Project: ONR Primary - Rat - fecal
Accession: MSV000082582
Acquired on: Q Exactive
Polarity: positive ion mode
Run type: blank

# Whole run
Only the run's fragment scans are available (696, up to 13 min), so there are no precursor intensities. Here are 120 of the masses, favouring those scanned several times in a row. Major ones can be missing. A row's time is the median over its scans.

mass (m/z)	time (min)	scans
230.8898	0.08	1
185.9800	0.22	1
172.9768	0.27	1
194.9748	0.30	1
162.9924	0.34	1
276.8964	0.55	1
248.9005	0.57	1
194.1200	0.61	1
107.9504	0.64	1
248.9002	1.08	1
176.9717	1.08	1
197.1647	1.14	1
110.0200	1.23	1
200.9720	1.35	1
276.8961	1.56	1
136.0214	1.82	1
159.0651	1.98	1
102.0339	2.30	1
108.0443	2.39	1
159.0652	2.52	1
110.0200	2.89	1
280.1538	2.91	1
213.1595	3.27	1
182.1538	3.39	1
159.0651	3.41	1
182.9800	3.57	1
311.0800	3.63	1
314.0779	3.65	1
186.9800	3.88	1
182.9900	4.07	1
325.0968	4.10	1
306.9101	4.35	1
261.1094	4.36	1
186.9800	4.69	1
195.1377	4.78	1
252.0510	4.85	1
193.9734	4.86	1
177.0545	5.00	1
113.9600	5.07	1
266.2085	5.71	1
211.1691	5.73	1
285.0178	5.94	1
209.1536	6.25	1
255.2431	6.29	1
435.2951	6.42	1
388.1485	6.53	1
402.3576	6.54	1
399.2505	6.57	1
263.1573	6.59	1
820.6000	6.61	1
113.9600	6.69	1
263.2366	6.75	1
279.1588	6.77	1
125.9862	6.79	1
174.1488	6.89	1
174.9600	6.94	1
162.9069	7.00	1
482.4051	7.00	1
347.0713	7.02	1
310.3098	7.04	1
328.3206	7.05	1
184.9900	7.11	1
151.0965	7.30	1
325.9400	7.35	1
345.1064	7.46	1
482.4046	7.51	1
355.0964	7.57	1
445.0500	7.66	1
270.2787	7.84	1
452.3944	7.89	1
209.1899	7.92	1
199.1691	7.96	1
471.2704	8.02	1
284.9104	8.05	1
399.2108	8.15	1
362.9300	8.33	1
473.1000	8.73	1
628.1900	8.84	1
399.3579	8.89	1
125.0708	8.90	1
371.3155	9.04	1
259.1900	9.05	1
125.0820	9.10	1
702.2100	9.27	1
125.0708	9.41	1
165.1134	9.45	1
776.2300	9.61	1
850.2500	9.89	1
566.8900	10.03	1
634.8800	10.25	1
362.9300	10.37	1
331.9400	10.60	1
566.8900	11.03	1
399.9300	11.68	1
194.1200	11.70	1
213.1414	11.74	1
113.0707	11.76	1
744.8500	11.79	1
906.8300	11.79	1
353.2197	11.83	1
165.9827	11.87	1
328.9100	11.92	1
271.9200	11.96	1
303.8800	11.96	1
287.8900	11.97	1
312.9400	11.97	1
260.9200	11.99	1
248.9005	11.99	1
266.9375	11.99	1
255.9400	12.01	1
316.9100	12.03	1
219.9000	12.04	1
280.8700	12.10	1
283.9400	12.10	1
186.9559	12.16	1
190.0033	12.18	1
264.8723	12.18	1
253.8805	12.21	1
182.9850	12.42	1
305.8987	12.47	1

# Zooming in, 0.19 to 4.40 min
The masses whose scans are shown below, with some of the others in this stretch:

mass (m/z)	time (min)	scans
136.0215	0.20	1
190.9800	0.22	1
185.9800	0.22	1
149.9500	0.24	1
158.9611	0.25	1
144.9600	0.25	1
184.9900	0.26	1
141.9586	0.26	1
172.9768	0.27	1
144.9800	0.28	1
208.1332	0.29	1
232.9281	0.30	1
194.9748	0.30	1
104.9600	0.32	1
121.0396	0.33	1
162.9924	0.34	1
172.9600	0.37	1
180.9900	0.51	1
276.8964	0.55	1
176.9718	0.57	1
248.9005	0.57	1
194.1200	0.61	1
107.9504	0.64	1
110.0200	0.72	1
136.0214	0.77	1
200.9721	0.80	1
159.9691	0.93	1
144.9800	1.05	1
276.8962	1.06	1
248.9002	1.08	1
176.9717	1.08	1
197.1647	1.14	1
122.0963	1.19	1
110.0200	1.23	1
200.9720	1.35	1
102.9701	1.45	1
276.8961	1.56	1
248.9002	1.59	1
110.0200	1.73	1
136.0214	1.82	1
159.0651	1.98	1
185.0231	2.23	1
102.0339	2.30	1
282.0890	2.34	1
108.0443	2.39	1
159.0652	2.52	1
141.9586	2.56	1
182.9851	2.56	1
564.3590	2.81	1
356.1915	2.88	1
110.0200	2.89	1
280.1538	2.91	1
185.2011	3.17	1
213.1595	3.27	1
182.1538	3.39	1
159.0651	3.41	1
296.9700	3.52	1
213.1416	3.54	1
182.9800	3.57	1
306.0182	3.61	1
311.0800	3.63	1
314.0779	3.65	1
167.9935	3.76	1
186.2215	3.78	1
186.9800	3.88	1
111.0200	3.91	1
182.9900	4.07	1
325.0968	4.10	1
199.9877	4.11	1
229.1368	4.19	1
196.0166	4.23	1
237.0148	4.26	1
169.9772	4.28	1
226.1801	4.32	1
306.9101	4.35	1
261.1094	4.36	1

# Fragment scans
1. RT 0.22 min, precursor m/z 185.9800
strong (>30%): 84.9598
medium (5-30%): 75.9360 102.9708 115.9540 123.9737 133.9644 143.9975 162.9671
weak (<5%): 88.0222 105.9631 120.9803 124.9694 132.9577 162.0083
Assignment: Likely inorganic or metal-containing ion. Confidence 0.80.

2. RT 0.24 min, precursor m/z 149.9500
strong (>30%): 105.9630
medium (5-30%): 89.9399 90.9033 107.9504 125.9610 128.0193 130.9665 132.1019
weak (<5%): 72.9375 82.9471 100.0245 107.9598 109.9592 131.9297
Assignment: Likely inorganic or metal-containing ion. Confidence 0.80.

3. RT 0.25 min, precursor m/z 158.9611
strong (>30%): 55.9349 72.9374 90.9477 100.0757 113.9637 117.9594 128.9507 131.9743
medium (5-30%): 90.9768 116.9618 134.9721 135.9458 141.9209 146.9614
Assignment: Likely inorganic or metal-containing ion. Confidence 0.65.

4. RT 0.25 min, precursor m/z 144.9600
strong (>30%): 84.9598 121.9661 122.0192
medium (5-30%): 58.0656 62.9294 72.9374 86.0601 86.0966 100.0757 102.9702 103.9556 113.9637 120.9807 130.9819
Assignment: Likely inorganic or metal-containing ion. Confidence 0.80.

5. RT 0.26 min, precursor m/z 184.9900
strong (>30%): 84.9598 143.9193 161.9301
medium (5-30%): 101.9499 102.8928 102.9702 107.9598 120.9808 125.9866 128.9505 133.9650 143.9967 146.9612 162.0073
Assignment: Likely inorganic or metal-containing ion. Confidence 0.65.

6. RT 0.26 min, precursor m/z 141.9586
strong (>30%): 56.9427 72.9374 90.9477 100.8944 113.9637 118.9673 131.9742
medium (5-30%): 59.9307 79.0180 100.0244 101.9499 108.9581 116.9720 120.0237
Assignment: Likely inorganic or metal-containing ion. Confidence 0.80.

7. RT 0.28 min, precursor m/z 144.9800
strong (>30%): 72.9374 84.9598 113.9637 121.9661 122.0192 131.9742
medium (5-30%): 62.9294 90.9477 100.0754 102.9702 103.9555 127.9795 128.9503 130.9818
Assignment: Likely inorganic or metal-containing ion. Confidence 0.80.

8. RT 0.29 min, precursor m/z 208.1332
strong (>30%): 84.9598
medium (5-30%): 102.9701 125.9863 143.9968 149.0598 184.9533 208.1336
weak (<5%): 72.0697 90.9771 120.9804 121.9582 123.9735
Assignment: Ion formula probably C12H18NO2+. Much of the strong signal is not assigned to this ion.

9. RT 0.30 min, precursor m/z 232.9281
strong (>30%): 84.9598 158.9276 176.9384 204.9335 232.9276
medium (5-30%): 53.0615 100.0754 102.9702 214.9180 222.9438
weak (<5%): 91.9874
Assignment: Likely inorganic or metal-containing ion. Confidence 0.80.

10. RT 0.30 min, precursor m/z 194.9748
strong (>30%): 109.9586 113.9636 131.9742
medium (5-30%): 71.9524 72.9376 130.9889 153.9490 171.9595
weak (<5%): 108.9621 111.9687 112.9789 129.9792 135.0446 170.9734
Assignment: Likely inorganic or metal-containing ion. Confidence 0.80.

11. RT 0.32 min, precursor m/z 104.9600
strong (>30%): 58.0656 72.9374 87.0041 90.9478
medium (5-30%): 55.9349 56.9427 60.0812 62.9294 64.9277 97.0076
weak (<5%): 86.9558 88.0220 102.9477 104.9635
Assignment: Likely inorganic or metal-containing ion. Confidence 0.80.

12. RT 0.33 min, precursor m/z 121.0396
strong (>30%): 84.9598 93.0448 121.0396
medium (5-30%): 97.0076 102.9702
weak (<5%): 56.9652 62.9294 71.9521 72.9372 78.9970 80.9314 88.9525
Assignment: Composition C6H5N2O+; not identified further.

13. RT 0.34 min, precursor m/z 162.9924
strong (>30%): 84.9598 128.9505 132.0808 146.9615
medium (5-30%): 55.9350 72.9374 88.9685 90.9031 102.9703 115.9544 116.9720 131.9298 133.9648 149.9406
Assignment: Likely inorganic or metal-containing ion. Confidence 0.80.

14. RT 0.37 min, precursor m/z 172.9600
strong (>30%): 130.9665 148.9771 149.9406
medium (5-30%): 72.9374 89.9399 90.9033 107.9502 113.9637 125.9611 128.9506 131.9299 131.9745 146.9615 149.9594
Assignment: Likely inorganic or metal-containing ion. Confidence 0.80.

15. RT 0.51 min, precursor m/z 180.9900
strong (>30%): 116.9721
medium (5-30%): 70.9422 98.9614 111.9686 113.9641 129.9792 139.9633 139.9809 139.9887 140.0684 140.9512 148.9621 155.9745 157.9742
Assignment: Likely inorganic or metal-containing ion. Confidence 0.80.

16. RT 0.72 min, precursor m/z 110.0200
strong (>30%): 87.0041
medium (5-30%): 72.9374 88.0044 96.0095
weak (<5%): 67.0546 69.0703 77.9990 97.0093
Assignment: Likely inorganic or metal-containing ion. A better scan would help confirm this. Confidence 0.90.

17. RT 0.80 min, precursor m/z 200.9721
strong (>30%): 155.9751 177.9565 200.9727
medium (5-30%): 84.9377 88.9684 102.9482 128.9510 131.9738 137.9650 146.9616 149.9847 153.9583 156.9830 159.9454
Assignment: Likely inorganic or metal-containing ion. Confidence 0.80.

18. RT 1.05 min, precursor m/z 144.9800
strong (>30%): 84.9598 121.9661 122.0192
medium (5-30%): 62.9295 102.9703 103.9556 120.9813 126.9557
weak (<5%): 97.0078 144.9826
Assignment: Likely inorganic or metal-containing ion. Confidence 0.80.

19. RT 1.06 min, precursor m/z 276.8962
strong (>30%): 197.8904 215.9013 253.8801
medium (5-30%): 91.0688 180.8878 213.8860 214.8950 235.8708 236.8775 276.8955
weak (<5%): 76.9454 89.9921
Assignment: Likely inorganic or metal-containing ion. Confidence 0.80.

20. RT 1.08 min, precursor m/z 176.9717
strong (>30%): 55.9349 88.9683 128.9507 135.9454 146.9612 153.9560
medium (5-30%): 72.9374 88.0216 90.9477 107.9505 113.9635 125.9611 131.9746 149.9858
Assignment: Likely inorganic or metal-containing ion. Confidence 0.80.

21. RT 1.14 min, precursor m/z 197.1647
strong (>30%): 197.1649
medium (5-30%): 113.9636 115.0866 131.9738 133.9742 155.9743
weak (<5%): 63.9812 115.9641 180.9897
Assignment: Ion formula probably C11H21N2O+.

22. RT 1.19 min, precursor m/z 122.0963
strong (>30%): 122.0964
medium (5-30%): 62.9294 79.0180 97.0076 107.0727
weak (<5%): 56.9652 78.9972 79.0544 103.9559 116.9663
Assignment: Ion formula probably C8H12N+.

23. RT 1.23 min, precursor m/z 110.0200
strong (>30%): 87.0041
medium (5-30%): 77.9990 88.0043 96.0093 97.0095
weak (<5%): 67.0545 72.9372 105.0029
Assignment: Likely inorganic or metal-containing ion. A better scan would help confirm this. Confidence 0.90.

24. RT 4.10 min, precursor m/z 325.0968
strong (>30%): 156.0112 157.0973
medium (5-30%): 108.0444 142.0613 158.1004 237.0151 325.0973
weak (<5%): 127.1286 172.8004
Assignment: Likely formula C13H16N4O4S ([M+H]+, ion C13H17N4O4S+). A better scan would help confirm this. Confidence 0.74.
Possible structures for C13H16N4O4S [M+H]+ (probability):
  CCOc1nc(NS(=O)(=O)c2ccc(N)cc2)cc(OC)n1 (in silico) (7%)
  CCOc1cc(NS(=O)(=O)c2ccc(N)cc2)nc(OC)n1 (in silico) (3%)
  not listed (90%)
Assigned peaks:
  108.0444 = C6H6NO+
  142.0613 = C5H8N3O2+
  156.0112 = C6H6NO2S+
  157.0973 = C7H13N2O2+
  325.0973 = C13H17N4O4S+ precursor

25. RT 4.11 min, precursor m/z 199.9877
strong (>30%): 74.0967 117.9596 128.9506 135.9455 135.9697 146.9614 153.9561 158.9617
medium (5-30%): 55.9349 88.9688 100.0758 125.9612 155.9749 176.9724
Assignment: Likely inorganic or metal-containing ion. Confidence 0.80.

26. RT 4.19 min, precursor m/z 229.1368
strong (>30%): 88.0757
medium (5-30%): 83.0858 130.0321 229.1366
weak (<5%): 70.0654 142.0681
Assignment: [M+H]+ of C11H20N2OS, probably N-cyclohexylmorpholine-4-carbothioamide, S=C(NC1CCCCC1)N1CCOCC1. Confidence 0.74. Likely class: Oxazinanes.
Possible structures for C11H20N2OS [M+H]+ (probability):
  N-cyclohexylmorpholine-4-carbothioamide, S=C(NC1CCCCC1)N1CCOCC1 (74%)
  not listed (26%)
Assigned peaks:
  83.0858 = C6H11+ (piece *C1CCCCC1)
  88.0757 = C4H10NO+ (piece *N1CCOCC1)
  130.0321 = C5H8NOS+ (piece *C(=S)N1CCOCC1)
  229.1366 = C11H21N2OS+ precursor

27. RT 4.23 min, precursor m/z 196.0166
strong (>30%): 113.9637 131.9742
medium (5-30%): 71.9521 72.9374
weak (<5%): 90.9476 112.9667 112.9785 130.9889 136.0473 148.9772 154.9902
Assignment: Likely inorganic or metal-containing ion. Confidence 0.80.

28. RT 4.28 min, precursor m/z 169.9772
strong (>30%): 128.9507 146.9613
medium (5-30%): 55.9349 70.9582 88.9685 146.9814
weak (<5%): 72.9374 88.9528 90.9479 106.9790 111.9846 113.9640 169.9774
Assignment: Likely inorganic or metal-containing ion. Confidence 0.80.

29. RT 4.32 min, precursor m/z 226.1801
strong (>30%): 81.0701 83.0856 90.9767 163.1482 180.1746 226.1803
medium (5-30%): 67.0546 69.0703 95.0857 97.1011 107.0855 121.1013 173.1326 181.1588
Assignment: Ion formula probably C13H24NO2+. Confidence 0.88.
Assigned peaks:
  67.0546 = C5H7+
  69.0703 = C5H9+
  81.0701 = C6H9+
  83.0856 = C6H11+
  95.0857 = C7H11+
  97.1011 = C7H13+
  107.0855 = C8H11+
  121.1013 = C9H13+
  163.1482 = C12H19+ (loss of CH5NO2)
  173.1326 = C13H17+ (loss of 2 H2O + NH3)
  180.1746 = C12H22N+ (loss of CH2O2)
  181.1588 = C12H21O+ (loss of CH3NO)
  226.1803 = C13H24NO2+ precursor

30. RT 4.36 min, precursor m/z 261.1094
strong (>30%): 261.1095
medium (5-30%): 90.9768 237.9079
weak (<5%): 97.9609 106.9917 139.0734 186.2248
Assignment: Ion formula probably C13H18NaO4+. Another ion of the same compound would help confirm this.

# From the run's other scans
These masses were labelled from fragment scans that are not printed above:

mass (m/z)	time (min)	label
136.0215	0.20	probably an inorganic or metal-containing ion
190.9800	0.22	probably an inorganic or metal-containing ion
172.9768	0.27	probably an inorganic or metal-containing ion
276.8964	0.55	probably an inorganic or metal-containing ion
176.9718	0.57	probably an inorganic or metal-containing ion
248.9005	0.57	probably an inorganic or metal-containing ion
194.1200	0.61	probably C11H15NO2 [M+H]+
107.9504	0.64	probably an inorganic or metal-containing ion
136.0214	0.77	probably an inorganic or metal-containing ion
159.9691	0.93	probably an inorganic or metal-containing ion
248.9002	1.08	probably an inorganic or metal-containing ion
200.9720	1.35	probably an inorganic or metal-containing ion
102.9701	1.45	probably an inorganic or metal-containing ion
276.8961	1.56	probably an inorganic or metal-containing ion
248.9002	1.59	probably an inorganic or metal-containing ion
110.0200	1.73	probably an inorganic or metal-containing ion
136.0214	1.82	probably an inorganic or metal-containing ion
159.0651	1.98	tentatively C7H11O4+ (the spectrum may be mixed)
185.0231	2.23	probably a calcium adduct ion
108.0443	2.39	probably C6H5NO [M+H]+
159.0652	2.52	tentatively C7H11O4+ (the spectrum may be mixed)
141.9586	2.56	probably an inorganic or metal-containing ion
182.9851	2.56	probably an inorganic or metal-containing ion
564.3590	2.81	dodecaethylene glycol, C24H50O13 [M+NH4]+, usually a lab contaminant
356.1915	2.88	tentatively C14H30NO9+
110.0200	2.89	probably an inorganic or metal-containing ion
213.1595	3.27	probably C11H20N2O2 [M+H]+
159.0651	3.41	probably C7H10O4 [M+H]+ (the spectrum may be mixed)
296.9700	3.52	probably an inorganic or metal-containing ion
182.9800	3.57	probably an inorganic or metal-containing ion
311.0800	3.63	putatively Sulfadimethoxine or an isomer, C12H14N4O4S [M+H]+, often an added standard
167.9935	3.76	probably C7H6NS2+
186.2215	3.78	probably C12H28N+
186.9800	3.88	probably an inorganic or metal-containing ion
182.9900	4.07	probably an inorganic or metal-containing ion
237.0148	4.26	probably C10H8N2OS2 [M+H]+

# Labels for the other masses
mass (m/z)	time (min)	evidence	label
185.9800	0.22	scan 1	probably an inorganic or metal-containing ion
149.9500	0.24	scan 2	probably an inorganic or metal-containing ion
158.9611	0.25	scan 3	probably an inorganic or metal-containing ion
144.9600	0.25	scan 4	probably an inorganic or metal-containing ion
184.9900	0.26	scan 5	probably an inorganic or metal-containing ion
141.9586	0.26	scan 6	probably an inorganic or metal-containing ion
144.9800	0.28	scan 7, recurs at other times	probably an inorganic or metal-containing ion (perhaps background, or a peak's tail)
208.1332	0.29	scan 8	tentatively C12H18NO2+ (the spectrum may be mixed)
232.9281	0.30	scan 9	probably an inorganic or metal-containing ion
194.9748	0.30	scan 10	probably an inorganic or metal-containing ion
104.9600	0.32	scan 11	probably an inorganic or metal-containing ion
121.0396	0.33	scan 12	probably C6H5N2O+
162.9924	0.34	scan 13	probably an inorganic or metal-containing ion
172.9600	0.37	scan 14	probably an inorganic or metal-containing ion
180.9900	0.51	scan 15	probably an inorganic or metal-containing ion
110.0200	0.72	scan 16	probably an inorganic or metal-containing ion
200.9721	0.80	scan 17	probably an inorganic or metal-containing ion
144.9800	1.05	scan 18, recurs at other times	probably an inorganic or metal-containing ion (perhaps background, or a peak's tail)
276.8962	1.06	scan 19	probably an inorganic or metal-containing ion
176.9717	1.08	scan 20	probably an inorganic or metal-containing ion
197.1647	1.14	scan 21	tentatively C11H21N2O+
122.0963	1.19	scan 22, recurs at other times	tentatively C8H12N+ (perhaps background, or a peak's tail)
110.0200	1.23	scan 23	probably an inorganic or metal-containing ion
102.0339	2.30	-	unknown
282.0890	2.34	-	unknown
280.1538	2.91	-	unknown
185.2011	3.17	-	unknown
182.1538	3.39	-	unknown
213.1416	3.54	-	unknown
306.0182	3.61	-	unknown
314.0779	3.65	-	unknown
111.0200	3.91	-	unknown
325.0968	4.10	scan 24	probably C13H16N4O4S [M+H]+
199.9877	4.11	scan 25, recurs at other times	probably an inorganic or metal-containing ion (perhaps background, or a peak's tail)
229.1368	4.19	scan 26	likely N-cyclohexylmorpholine-4-carbothioamide, C11H20N2OS [M+H]+, usually a lab contaminant
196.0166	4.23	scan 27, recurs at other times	probably an inorganic or metal-containing ion (perhaps background, or a peak's tail)
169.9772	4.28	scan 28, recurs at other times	probably an inorganic or metal-containing ion (perhaps background, or a peak's tail)
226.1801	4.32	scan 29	tentatively C13H24NO2+
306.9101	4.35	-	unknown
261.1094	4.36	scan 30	tentatively C13H18NaO4+